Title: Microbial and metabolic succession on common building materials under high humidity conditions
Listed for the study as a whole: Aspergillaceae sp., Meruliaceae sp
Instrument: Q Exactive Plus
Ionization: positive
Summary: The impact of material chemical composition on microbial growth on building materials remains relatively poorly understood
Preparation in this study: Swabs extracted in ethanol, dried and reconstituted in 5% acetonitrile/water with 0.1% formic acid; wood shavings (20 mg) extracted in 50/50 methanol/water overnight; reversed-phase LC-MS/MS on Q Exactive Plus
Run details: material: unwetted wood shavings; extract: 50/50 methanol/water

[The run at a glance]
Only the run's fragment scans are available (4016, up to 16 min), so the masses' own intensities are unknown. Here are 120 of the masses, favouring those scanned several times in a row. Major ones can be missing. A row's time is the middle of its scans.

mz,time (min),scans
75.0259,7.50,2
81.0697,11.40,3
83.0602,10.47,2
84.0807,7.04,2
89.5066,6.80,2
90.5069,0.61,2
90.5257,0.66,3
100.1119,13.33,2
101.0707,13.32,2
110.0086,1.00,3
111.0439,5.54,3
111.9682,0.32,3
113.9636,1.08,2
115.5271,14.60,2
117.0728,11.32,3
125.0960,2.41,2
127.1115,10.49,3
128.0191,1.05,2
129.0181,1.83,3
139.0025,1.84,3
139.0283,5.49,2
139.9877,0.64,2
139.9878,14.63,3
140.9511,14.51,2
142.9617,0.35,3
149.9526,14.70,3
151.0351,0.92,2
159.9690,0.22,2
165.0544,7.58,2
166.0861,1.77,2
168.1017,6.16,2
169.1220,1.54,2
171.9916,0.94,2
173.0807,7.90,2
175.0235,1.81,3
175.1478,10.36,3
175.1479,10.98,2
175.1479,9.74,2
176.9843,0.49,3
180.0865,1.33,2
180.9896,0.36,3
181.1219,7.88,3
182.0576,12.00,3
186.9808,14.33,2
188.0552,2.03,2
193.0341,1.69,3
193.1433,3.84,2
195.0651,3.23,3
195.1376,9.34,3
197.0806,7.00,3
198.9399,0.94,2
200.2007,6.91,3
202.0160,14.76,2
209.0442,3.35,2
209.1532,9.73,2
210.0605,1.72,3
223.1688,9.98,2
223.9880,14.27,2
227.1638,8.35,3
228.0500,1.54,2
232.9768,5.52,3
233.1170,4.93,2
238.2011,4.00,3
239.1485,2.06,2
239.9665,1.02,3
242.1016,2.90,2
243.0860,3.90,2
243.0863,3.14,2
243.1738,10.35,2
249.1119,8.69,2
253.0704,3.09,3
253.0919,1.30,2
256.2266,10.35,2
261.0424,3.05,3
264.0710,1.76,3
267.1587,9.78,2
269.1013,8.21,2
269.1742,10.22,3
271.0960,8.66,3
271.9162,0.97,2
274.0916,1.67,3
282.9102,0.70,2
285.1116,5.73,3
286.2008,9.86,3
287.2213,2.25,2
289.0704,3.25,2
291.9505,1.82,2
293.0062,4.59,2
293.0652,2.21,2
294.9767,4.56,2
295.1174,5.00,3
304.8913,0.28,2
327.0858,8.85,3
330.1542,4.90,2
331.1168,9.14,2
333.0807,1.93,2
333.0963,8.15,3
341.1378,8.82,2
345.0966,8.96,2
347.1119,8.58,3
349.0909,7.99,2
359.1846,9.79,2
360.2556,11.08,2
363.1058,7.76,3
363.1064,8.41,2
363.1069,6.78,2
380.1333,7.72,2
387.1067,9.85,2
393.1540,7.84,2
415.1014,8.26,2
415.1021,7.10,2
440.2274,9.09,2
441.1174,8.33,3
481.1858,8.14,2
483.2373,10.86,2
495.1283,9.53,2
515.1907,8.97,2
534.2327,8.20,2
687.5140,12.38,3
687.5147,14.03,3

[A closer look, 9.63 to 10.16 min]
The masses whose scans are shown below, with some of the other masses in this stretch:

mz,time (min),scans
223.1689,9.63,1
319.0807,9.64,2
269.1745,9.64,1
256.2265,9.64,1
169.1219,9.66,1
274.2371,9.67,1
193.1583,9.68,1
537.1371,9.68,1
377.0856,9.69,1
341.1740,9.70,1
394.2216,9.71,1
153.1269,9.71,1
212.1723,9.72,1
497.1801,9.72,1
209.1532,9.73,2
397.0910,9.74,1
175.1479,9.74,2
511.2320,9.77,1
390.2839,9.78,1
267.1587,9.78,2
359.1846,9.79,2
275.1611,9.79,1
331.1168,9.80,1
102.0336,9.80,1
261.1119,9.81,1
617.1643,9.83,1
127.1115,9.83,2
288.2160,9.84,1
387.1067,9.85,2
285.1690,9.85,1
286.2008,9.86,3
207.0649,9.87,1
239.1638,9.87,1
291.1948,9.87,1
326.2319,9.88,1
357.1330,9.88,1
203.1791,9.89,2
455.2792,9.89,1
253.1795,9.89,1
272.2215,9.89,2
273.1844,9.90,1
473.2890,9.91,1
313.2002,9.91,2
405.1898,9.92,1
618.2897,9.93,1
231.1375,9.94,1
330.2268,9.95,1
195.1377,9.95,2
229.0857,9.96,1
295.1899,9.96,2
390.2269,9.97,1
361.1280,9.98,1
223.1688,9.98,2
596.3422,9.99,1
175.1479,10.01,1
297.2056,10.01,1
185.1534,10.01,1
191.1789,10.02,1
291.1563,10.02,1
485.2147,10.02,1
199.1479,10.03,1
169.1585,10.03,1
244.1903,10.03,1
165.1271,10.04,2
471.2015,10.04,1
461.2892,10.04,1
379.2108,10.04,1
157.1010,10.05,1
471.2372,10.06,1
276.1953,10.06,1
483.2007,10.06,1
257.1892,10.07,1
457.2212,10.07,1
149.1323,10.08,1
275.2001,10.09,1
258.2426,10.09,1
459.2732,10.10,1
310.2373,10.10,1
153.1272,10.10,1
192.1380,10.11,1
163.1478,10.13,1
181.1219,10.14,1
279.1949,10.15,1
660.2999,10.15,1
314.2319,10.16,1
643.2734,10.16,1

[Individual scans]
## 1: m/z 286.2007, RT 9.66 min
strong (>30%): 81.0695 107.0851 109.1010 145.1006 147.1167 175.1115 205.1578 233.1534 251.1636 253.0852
Ion C15H28NO4+, likely [M+NH4]+ of C15H24O4; structure open.
Fragment ions:
- 251.1636 = C15H23O3+ (H2O + NH3 lost)
- 233.1534 = C15H21O2+ (2 H2O + NH3 lost)
- 205.1578 = C14H21O+
- 175.1115 = C12H15O+
- 147.1167 = C11H15+
- 145.1006 = C11H13+
- 109.1010 = C8H13+ (C7H15NO4 lost)
- 107.0851 = C8H11+ (C7H17NO4 lost)
- 81.0695 = C6H9+

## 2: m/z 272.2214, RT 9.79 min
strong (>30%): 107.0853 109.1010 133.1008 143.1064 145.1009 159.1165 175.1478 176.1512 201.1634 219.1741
Ion C15H30NO3+, likely [M+NH4]+ of C15H26O3; structure open.
Fragment ions:
- 219.1741 = C15H23O+ (2 H2O + NH3 lost)
- 201.1634 = C15H21+
- 175.1478 = C13H19+
- 159.1165 = C12H15+
- 145.1009 = C11H13+
- 143.1064 = C8H15O2+ (C7H15NO lost)
- 133.1008 = C10H13+
- 109.1010 = C8H13+ (C7H17NO3 lost)
- 107.0853 = C8H11+

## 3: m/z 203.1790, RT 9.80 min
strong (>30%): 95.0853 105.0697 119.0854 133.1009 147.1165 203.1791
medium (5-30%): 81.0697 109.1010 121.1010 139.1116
The ion is C15H23+.
Fragment ions:
- 203.1791 = C15H23+ precursor
- 147.1165 = C11H15+ (C4H8 lost)
- 133.1009 = C10H13+ (C5H10 lost)
- 121.1010 = C9H13+ (C6H10 lost)
- 119.0854 = C9H11+ (C6H12 lost)
- 109.1010 = C8H13+ (C7H10 lost)
- 105.0697 = C8H9+ (C7H14 lost)
- 95.0853 = C7H11+ (C8H12 lost)
- 81.0697 = C6H9+ (C9H14 lost)

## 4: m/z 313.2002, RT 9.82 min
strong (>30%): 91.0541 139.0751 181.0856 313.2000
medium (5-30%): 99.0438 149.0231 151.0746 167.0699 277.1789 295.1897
Best ion formula, uncertain: C17H29O5+. This ion alone may not settle the call.
Fragment ions:
- 313.2000 = C17H29O5+ precursor
- 295.1897 = C17H27O4+ (H2O lost)
- 277.1789 = C17H25O3+ (2 H2O lost)
- 181.0856 = C10H13O3+ (C7H16O2 lost)
- 167.0699 = C9H11O3+ (C8H18O2 lost)
- 151.0746 = C9H11O2+ (C8H18O3 lost)
- 149.0231 = C8H5O3+
- 139.0751 = C8H11O2+ (C9H18O3 lost)
- 99.0438 = C5H7O2+
- 91.0541 = C7H7+

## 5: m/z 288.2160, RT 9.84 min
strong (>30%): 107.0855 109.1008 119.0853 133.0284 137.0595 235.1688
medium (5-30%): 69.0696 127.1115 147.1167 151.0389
Best ion formula, uncertain: C15H30NO4+.
Fragment ions:
- 235.1688 = C15H23O2+ (2 H2O + NH3 lost)
- 147.1167 = C11H15+
- 137.0595 = C8H9O2+
- 127.1115 = C8H15O+ (C7H15NO3 lost)
- 119.0853 = C9H11+
- 109.1008 = C8H13+ (C7H17NO4 lost)
- 107.0855 = C8H11+
- 69.0696 = C5H9+

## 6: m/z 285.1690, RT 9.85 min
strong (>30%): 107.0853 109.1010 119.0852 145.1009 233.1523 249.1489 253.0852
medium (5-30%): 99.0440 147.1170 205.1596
Ion C15H25O5+, likely [M+H]+ of C15H24O5; structure open.
Fragment ions:
- 249.1489 = C15H21O3+ (2 H2O lost)
- 147.1170 = C11H15+ (C4H10O5 lost)
- 145.1009 = C11H13+
- 119.0852 = C9H11+ (C6H14O5 lost)
- 109.1010 = C8H13+ (C7H12O5 lost)
- 107.0853 = C8H11+ (C7H14O5 lost)
- 99.0440 = C5H7O2+ (C10H18O3 lost)
Candidates for C15H24O5 [M+H]+, with the chance of each:
- Dihydroartemisinin, CC1CCC2C(C)C(O)OC3OC4(C)CCC1C32OO4, p=0.27
- CC1CCC2C(C)C(=O)OC3OC(C)(OO)CCC1C32, p=0.12
- Merulin B, (rel)-, CC1(C)CCC(=O)C2(C)OOC3CC12CCC3(O)CO, p=0.04
- not listed, p=0.57

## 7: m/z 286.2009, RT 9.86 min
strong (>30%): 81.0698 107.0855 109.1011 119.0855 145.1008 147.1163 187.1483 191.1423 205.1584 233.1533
Ion C15H28NO4+, likely [M+NH4]+ of C15H24O4; structure open. Likely class: Prenol lipids.
Fragment ions:
- 233.1533 = C15H21O2+ (2 H2O + NH3 lost)
- 205.1584 = C14H21O+
- 191.1423 = C13H19O+
- 187.1483 = C14H19+
- 147.1163 = C11H15+
- 145.1008 = C11H13+
- 119.0855 = C9H11+
- 109.1011 = C8H13+ (C7H15NO4 lost)
- 107.0855 = C8H11+ (C7H17NO4 lost)
- 81.0698 = C6H9+

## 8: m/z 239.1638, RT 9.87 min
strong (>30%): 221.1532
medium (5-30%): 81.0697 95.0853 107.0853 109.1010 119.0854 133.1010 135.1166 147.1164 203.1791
Ion C14H23O3+, likely [M+H]+ of C14H22O3; structure open.
Fragment ions:
- 221.1532 = C14H21O2+ (H2O lost)
- 147.1164 = C11H15+ (C3H8O3 lost)
- 135.1166 = C10H15+ (C4H8O3 lost)
- 133.1010 = C10H13+ (C4H10O3 lost)
- 119.0854 = C9H11+ (C5H12O3 lost)
- 109.1010 = C8H13+ (C6H10O3 lost)
- 107.0853 = C8H11+ (C6H12O3 lost)
- 95.0853 = C7H11+ (C7H12O3 lost)
- 81.0697 = C6H9+ (C8H14O3 lost)

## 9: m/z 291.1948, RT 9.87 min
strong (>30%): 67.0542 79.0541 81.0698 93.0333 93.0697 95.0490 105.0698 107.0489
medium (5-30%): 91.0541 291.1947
The ion is C18H27O3+.
Fragment ions:
- 291.1947 = C18H27O3+ precursor
- 107.0489 = C7H7O+ (C11H20O2 lost)
- 105.0698 = C8H9+ (C10H18O3 lost)
- 95.0490 = C6H7O+ (C12H20O2 lost)
- 93.0697 = C7H9+ (C11H18O3 lost)
- 93.0333 = C6H5O+ (C12H22O2 lost)
- 91.0541 = C7H7+
- 81.0698 = C6H9+
- 79.0541 = C6H7+
- 67.0542 = C5H7+

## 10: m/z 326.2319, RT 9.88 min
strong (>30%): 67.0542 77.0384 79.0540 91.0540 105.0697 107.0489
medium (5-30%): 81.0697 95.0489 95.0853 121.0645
Ion C18H32NO4+, likely [M+NH4]+ of C18H28O4; structure open.
Fragment ions:
- 121.0645 = C8H9O+
- 107.0489 = C7H7O+
- 105.0697 = C8H9+
- 95.0853 = C7H11+
- 95.0489 = C6H7O+
- 91.0540 = C7H7+
- 81.0697 = C6H9+
- 79.0540 = C6H7+
- 77.0384 = C6H5+
- 67.0542 = C5H7+

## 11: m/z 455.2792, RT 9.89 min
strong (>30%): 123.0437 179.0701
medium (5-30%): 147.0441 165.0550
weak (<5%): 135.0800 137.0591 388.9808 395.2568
Best ion formula, uncertain: C28H39O5+.
Fragment ions:
- 395.2568 = C26H35O3+ (C2H4O2 lost)
- 179.0701 = C10H11O3+
- 165.0550 = C9H9O3+
- 147.0441 = C9H7O2+
- 137.0591 = C8H9O2+
- 135.0800 = C9H11O+
- 123.0437 = C7H7O2+

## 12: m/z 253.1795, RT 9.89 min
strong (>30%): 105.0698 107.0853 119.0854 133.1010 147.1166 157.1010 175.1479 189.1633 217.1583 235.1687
Ion C15H25O3+, likely [M+H]+ of C15H24O3; structure open.
Fragment ions:
- 235.1687 = C15H23O2+ (H2O lost)
- 217.1583 = C15H21O+ (2 H2O lost)
- 189.1633 = C14H21+ (CH2O2 + H2O lost)
- 175.1479 = C13H19+ (C2H6O3 lost)
- 157.1010 = C12H13+
- 147.1166 = C11H15+ (C4H10O3 lost)
- 133.1010 = C10H13+ (C5H12O3 lost)
- 119.0854 = C9H11+ (C6H14O3 lost)
- 107.0853 = C8H11+ (C7H14O3 lost)
- 105.0698 = C8H9+ (C7H16O3 lost)

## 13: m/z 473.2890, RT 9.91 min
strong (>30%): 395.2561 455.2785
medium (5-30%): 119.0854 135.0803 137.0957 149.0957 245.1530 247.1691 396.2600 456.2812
The ion is C28H41O6+.
Fragment ions:
- 455.2785 = C28H39O5+ (H2O lost)
- 395.2561 = C26H35O3+ (C2H6O3 lost)
- 247.1691 = C16H23O2+
- 245.1530 = C16H21O2+
- 149.0957 = C10H13O+
- 137.0957 = C9H13O+
- 135.0803 = C9H11O+
- 119.0854 = C9H11+

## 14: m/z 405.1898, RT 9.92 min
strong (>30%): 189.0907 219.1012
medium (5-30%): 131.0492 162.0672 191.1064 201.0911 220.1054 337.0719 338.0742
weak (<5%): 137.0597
Ion C22H29O7+, likely [M+H]+ of C22H28O7; structure open.
Fragment ions:
- 219.1012 = C13H15O3+ (C9H14O4 lost)
- 201.0911 = C13H13O2+
- 191.1064 = C12H15O2+
- 189.0907 = C12H13O2+
- 162.0672 = C10H10O2+•
- 137.0597 = C8H9O2+
- 131.0492 = C9H7O+

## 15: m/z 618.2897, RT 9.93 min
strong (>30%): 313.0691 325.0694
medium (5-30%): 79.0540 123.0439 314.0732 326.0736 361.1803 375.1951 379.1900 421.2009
Best ion formula, uncertain: C32H44NO11+.
Fragment ions:
- 421.2009 = C26H29O5+ (C6H15NO6 lost)
- 379.1900 = C24H27O4+
- 375.1951 = C25H27O3+
- 361.1803 = C24H25O3+
- 325.0694 = C18H13O6+
- 313.0691 = C17H13O6+
- 123.0439 = C7H7O2+
- 79.0540 = C6H7+

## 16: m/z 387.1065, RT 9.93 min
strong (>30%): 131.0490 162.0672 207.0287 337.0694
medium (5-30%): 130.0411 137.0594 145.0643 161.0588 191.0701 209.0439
[M+H]+ of C20H18O8; a weak lead is Cleomiscosin B, COc1cc(C2Oc3c(c(OC)cc4ccc(=O)oc34)OC2CO)ccc1O or something close to it. Likely class: Coumarinolignans.
Fragment ions:
- 337.0694 = C19H13O6+
- 209.0439 = C10H9O5+ (C10H10O3 lost)
- 207.0287 = C10H7O5+ (C10H12O3 lost)
- 191.0701 = C11H11O3+ (C9H8O5 lost)
- 162.0672 = C10H10O2+•
- 161.0588 = C10H9O2+
- 145.0643 = C10H9O+
- 137.0594 = C8H9O2+
- 131.0490 = C9H7O+
- 130.0411 = C9H6O+•
Candidates for C20H18O8 [M+H]+, with the chance of each:
- Cleomiscosin B, COc1cc(C2Oc3c(c(OC)cc4ccc(=O)oc34)OC2CO)ccc1O, p=0.36
- Cleomiscosin A, COc1cc(C2Oc3c(OC)cc4ccc(=O)oc4c3OC2CO)ccc1O, p=0.23
- COc1ccc(C2Oc3c(OC)cc4ccc(=O)oc4c3OC2CO)cc1O, p=0.06
- not listed, p=0.35

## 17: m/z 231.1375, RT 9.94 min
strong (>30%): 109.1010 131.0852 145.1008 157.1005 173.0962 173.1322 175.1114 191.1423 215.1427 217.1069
The ion is C15H19O2+.
Fragment ions:
- 175.1114 = C12H15O+ (C3H4O lost)
- 173.1322 = C13H17+ (C2H2O2 lost)
- 173.0962 = C12H13O+ (C3H6O lost)
- 157.1005 = C12H13+ (C3H6O2 lost)
- 145.1008 = C11H13+ (C4H6O2 lost)
- 131.0852 = C10H11+ (C5H8O2 lost)
- 109.1010 = C8H13+ (C7H6O2 lost)

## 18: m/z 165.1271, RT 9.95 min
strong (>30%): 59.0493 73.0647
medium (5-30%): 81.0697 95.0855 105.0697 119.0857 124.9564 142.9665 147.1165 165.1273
The ion is C11H17O+.
Fragment ions:
- 165.1273 = C11H17O+ precursor
- 147.1165 = C11H15+ (H2O lost)
- 119.0857 = C9H11+ (C2H6O lost)
- 105.0697 = C8H9+ (C3H8O lost)
- 95.0855 = C7H11+ (C4H6O lost)
- 81.0697 = C6H9+ (C5H8O lost)
- 73.0647 = C4H9O+ (C7H8 lost)
- 59.0493 = C3H7O+ (C8H10 lost)

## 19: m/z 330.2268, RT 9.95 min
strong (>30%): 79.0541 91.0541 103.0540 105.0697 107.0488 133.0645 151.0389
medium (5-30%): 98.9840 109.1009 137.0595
Best ion formula, uncertain: C17H32NO5+.
Fragment ions:
- 151.0389 = C8H7O3+
- 137.0595 = C8H9O2+
- 133.0645 = C9H9O+
- 109.1009 = C8H13+
- 107.0488 = C7H7O+
- 105.0697 = C8H9+
- 103.0540 = C8H7+
- 91.0541 = C7H7+
- 79.0541 = C6H7+

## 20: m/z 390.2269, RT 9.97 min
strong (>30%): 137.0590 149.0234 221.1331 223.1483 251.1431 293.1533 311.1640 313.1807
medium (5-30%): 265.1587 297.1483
Best ion formula, uncertain: C22H32NO5+.
Fragment ions:
- 311.1640 = C20H23O3+
- 297.1483 = C19H21O3+
- 293.1533 = C20H21O2+
- 265.1587 = C19H21O+
- 223.1483 = C17H19+ (C5H13NO5 lost)
- 149.0234 = C8H5O3+
- 137.0590 = C8H9O2+

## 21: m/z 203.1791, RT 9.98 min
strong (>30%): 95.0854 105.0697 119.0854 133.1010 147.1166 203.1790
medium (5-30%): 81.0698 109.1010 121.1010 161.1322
The ion is C15H23+.
Fragment ions:
- 203.1790 = C15H23+ precursor
- 161.1322 = C12H17+ (C3H6 lost)
- 147.1166 = C11H15+ (C4H8 lost)
- 133.1010 = C10H13+ (C5H10 lost)
- 121.1010 = C9H13+ (C6H10 lost)
- 119.0854 = C9H11+ (C6H12 lost)
- 109.1010 = C8H13+ (C7H10 lost)
- 105.0697 = C8H9+ (C7H14 lost)
- 95.0854 = C7H11+ (C8H12 lost)
- 81.0698 = C6H9+ (C9H14 lost)

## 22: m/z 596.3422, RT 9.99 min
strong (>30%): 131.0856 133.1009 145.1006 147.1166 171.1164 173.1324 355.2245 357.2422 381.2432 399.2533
Best ion formula, uncertain: C31H50NO10+.
Fragment ions:
- 399.2533 = C25H35O4+ (C6H15NO6 lost)
- 357.2422 = C23H33O3+
- 173.1324 = C13H17+
- 171.1164 = C13H15+
- 147.1166 = C11H15+
- 145.1006 = C11H13+
- 133.1009 = C10H13+
- 131.0856 = C10H11+

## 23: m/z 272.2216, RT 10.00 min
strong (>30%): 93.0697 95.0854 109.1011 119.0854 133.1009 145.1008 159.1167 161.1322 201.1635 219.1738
Ion C15H30NO3+, likely [M+NH4]+ of C15H26O3; structure open.
Fragment ions:
- 219.1738 = C15H23O+ (2 H2O + NH3 lost)
- 201.1635 = C15H21+
- 161.1322 = C12H17+
- 159.1167 = C12H15+
- 145.1008 = C11H13+
- 133.1009 = C10H13+
- 119.0854 = C9H11+
- 109.1011 = C8H13+ (C7H17NO3 lost)
- 95.0854 = C7H11+ (C8H19NO3 lost)
- 93.0697 = C7H9+

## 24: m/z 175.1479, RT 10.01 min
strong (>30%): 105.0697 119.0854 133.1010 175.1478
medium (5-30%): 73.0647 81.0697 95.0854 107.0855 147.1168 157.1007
The ion is C13H19+.
Fragment ions:
- 175.1478 = C13H19+ precursor
- 147.1168 = C11H15+ (C2H4 lost)
- 133.1010 = C10H13+ (C3H6 lost)
- 119.0854 = C9H11+ (C4H8 lost)
- 107.0855 = C8H11+ (C5H8 lost)
- 105.0697 = C8H9+ (C5H10 lost)
- 95.0854 = C7H11+ (C6H8 lost)
- 81.0697 = C6H9+ (C7H10 lost)
Candidates for C13H20O [M+H-H2O]+, with the chance of each:
- 2,5,5-trimethyl-1,3,6,7-tetrahydronaphthalen-2-ol, CC1(O)CC=C2C(=CCCC2(C)C)C1, p=0.12
- CC1=CC2=CC(O)CC(C)(C)C2CC1 (in silico), p=0.03
- not listed, p=0.85

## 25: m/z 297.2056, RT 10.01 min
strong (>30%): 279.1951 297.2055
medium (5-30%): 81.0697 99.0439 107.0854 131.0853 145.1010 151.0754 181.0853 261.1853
The ion is C17H29O4+.
Fragment ions:
- 297.2055 = C17H29O4+ precursor
- 279.1951 = C17H27O3+ (H2O lost)
- 261.1853 = C17H25O2+ (2 H2O lost)
- 181.0853 = C10H13O3+ (C7H16O lost)
- 151.0754 = C9H11O2+ (C8H18O2 lost)
- 145.1010 = C11H13+
- 131.0853 = C10H11+
- 107.0854 = C8H11+ (C9H18O4 lost)
- 99.0439 = C5H7O2+ (C12H22O2 lost)
- 81.0697 = C6H9+

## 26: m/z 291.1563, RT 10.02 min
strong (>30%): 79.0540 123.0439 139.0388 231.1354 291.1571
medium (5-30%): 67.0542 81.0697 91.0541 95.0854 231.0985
Best ion formula, uncertain: C15H24NaO4+.
Fragment ions:
- 291.1571 = C15H24NaO4+ precursor
- 231.1354 = C13H20NaO2+ (C2H4O2 lost)
- 231.0985 = C12H16NaO3+ (C3H8O lost)
- 139.0388 = C7H7O3+ (C8H17NaO lost)
- 123.0439 = C7H7O2+ (C8H17NaO2 lost)
- 95.0854 = C7H11+ (C8H13NaO4 lost)
- 91.0541 = C7H7+
- 81.0697 = C6H9+
- 79.0540 = C6H7+
- 67.0542 = C5H7+

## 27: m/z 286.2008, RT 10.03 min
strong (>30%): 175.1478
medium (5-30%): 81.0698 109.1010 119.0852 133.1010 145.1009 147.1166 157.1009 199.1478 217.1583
Best ion formula, uncertain: C15H28NO4+.
Fragment ions:
- 175.1478 = C13H19+
- 157.1009 = C12H13+
- 147.1166 = C11H15+
- 145.1009 = C11H13+
- 133.1010 = C10H13+
- 119.0852 = C9H11+
- 109.1010 = C8H13+ (C7H15NO4 lost)
- 81.0698 = C6H9+

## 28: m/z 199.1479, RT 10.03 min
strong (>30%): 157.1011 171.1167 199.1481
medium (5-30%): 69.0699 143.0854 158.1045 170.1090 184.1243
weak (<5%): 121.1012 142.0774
The ion is C15H19+.
Fragment ions:
- 199.1481 = C15H19+ precursor
- 171.1167 = C13H15+ (C2H4 lost)
- 157.1011 = C12H13+ (C3H6 lost)
- 143.0854 = C11H11+ (C4H8 lost)
- 121.1012 = C9H13+ (C6H6 lost)
- 69.0699 = C5H9+ (C10H10 lost)

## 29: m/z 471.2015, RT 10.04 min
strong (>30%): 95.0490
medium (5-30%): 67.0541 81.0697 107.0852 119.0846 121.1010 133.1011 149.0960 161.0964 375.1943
Best ion formula, uncertain: C26H31O8+.
Fragment ions:
- 375.1943 = C25H27O3+ (CH4O5 lost)
- 161.0964 = C11H13O+
- 149.0960 = C10H13O+
- 133.1011 = C10H13+
- 121.1010 = C9H13+
- 119.0846 = C9H11+
- 107.0852 = C8H11+
- 95.0490 = C6H7O+
- 81.0697 = C6H9+
- 67.0541 = C5H7+

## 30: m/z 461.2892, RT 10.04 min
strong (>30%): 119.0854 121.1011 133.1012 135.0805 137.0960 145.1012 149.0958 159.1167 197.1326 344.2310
The ion is C27H41O6+.
Fragment ions:
- 197.1326 = C15H17+
- 159.1167 = C12H15+
- 149.0958 = C10H13O+
- 145.1012 = C11H13+
- 137.0960 = C9H13O+
- 135.0805 = C9H11O+
- 133.1012 = C10H13+
- 121.1011 = C9H13+
- 119.0854 = C9H11+

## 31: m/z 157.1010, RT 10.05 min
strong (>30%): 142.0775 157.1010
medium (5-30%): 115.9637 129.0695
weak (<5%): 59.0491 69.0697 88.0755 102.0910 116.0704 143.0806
The ion is C12H13+. May be an in-source fragment.
Fragment ions:
- 157.1010 = C12H13+ precursor
- 142.0775 = C11H10+•
- 129.0695 = C10H9+ (C2H4 lost)
- 69.0697 = C5H9+ (C7H4 lost)

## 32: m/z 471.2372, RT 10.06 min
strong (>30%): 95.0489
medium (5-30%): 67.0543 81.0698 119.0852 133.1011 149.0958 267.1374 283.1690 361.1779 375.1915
Best ion formula, uncertain: C27H35O7+.
Fragment ions:
- 361.1779 = C24H25O3+
- 283.1690 = C19H23O2+ (C8H12O5 lost)
- 267.1374 = C18H19O2+
- 149.0958 = C10H13O+
- 133.1011 = C10H13+
- 119.0852 = C9H11+
- 95.0489 = C6H7O+
- 81.0698 = C6H9+
- 67.0543 = C5H7+

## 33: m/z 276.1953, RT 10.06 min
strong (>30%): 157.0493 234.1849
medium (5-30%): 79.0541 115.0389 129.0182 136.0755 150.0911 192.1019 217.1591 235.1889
Ion C17H26NO2+, likely [M+H]+ of C17H25NO2; structure open.
Fragment ions:
- 234.1849 = C15H24NO+ (C2H2O lost)
- 217.1591 = C15H21O+ (C2H5NO lost)
- 192.1019 = C11H14NO2+ (C6H12 lost)
- 150.0911 = C9H12NO+ (C8H14O lost)
- 136.0755 = C8H10NO+ (C9H16O lost)
- 79.0541 = C6H7+ (C11H19NO2 lost)

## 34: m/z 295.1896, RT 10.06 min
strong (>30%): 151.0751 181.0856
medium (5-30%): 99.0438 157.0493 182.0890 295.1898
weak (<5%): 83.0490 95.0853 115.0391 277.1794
Ion C17H27O4+, likely [M+H]+ of C17H26O4; structure open.
Fragment ions:
- 295.1898 = C17H27O4+ precursor
- 181.0856 = C10H13O3+ (C7H14O lost)
- 157.0493 = C7H9O4+ (C10H18 lost)
- 151.0751 = C9H11O2+ (C8H16O2 lost)
- 99.0438 = C5H7O2+ (C12H20O2 lost)
- 83.0490 = C5H7O+

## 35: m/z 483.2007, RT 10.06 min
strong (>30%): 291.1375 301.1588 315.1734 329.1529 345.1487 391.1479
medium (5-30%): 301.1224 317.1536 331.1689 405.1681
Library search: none. Candidate ion formulas, none certain: C27H31O8+ 0.79. Assuming C27H31O8+: assigned product ions: 405.1681 C25H25O5+, 345.1487 C23H21O3+, 331.1689 C23H23O2+, 329.1529 C23H21O2+, 317.1536 C22H21O2+, 315.1734 C23H23O+, 301.1588 C22H21O+, 301.1224 C21H17O2+, 291.1375 C20H19O2+.

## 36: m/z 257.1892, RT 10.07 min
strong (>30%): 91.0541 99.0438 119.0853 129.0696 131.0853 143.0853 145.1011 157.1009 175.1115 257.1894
The ion is C18H25O+.
Fragment ions:
- 257.1894 = C18H25O+ precursor
- 175.1115 = C12H15O+ (C6H10 lost)
- 157.1009 = C12H13+ (C6H12O lost)
- 145.1011 = C11H13+ (C7H12O lost)
- 143.0853 = C11H11+ (C7H14O lost)
- 131.0853 = C10H11+ (C8H14O lost)
- 129.0696 = C10H9+ (C8H16O lost)
- 119.0853 = C9H11+ (C9H14O lost)
- 91.0541 = C7H7+ (C11H18O lost)

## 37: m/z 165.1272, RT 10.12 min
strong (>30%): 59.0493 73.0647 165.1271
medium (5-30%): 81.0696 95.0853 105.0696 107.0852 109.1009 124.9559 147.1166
The ion is C11H17O+.
Fragment ions:
- 165.1271 = C11H17O+ precursor
- 147.1166 = C11H15+ (H2O lost)
- 109.1009 = C8H13+ (C3H4O lost)
- 107.0852 = C8H11+ (C3H6O lost)
- 105.0696 = C8H9+ (C3H8O lost)
- 95.0853 = C7H11+ (C4H6O lost)
- 81.0696 = C6H9+ (C5H8O lost)
- 73.0647 = C4H9O+ (C7H8 lost)
- 59.0493 = C3H7O+ (C8H10 lost)

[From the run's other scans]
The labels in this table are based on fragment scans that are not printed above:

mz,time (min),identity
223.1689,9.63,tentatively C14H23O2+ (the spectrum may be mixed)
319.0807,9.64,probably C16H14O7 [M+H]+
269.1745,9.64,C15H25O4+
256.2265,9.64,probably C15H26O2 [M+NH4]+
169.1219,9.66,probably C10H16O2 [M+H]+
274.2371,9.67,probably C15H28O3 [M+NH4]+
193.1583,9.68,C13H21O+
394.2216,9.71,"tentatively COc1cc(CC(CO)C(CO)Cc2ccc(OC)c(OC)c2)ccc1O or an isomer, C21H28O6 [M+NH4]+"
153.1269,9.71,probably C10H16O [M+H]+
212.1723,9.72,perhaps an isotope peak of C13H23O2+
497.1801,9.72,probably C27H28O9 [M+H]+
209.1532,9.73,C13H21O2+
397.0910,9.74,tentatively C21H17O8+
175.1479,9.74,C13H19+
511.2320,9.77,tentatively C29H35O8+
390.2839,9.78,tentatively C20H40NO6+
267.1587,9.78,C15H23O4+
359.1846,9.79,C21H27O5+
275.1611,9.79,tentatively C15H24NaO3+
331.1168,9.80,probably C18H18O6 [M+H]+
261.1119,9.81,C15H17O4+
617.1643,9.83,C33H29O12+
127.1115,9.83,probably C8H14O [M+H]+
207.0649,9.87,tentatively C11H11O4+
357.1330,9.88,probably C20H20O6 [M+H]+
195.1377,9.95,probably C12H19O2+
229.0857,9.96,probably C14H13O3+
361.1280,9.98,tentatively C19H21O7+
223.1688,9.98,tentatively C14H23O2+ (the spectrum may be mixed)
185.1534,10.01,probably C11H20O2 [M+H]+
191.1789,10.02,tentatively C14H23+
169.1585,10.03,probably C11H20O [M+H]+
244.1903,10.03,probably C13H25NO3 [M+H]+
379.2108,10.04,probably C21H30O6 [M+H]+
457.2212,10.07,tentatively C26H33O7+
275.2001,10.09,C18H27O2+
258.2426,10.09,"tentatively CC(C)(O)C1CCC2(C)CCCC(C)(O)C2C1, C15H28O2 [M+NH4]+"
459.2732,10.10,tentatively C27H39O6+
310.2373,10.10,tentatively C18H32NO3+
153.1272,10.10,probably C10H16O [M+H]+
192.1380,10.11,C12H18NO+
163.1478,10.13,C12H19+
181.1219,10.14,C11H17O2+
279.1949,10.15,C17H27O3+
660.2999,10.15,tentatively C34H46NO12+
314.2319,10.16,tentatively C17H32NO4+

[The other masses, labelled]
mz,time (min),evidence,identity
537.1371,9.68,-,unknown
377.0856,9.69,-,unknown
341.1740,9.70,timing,probably [M+H-2H2O]+ of the molecule that gives 394.2216 (tentatively COc1cc(CC(CO)C(CO)Cc2ccc(OC)c(OC)c2)ccc1O or an isomer)
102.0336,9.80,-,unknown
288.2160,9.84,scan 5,tentatively C15H30NO4+
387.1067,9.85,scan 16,"tentatively Cleomiscosin B or an isomer, C20H18O8 [M+H]+"
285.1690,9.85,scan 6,probably C15H24O5 [M+H]+
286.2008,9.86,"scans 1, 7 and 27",probably C15H24O4 [M+NH4]+
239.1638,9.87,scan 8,probably C14H22O3 [M+H]+
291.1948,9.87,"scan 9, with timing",probably [M+H-H2O]+ of the molecule that gives 326.2319 (C18H28O4)
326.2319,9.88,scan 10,probably C18H28O4 [M+NH4]+
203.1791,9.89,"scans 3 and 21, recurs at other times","C15H23+ (perhaps background, or a peak's tail)"
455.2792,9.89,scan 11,tentatively C28H39O5+
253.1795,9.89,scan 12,probably C15H24O3 [M+H]+
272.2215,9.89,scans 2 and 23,probably C15H26O3 [M+NH4]+
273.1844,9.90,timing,probably [M+H-2H2O]+ of the molecule that gives 326.2319 (C18H28O4)
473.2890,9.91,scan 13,C28H41O6+
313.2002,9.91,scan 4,tentatively C17H29O5+
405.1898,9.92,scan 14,probably C22H28O7 [M+H]+
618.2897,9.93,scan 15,tentatively C32H44NO11+
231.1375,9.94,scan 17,C15H19O2+
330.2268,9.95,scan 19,tentatively C17H32NO5+
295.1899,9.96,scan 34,probably C17H26O4 [M+H]+
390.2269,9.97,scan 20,tentatively C22H32NO5+
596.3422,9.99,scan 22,tentatively C31H50NO10+
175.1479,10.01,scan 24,C13H19+
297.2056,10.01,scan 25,C17H29O4+
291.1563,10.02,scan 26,tentatively C15H24NaO4+
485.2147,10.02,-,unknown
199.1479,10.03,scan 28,C15H19+
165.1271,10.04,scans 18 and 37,C11H17O+
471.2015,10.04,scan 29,tentatively C26H31O8+
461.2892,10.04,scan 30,C27H41O6+
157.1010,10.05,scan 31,probably C12H13+
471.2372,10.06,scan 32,tentatively C27H35O7+
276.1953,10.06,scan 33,probably C17H25NO2 [M+H]+
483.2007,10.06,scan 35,unknown
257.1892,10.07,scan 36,C18H25O+
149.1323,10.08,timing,probably [M+H-2H2O]+ of the molecule that gives 185.1534 (C11H20O2)
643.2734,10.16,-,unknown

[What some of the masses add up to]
- At 9.71 min, 2 masses probably come from one molecule, tentatively COc1cc(CC(CO)C(CO)Cc2ccc(OC)c(OC)c2)ccc1O or an isomer (C21H28O6): 394.2216 [M+NH4]+ and 341.1740 [M+H-2H2O]+.
- At 9.88 min, 3 masses probably come from one molecule, C18H28O4: 326.2319 [M+NH4]+, 291.1948 [M+H-H2O]+ and 273.1844 [M+H-2H2O]+.
- At 10.01 min, 2 masses probably come from one molecule, C11H20O2: 185.1534 [M+H]+ and 149.1323 [M+H-2H2O]+.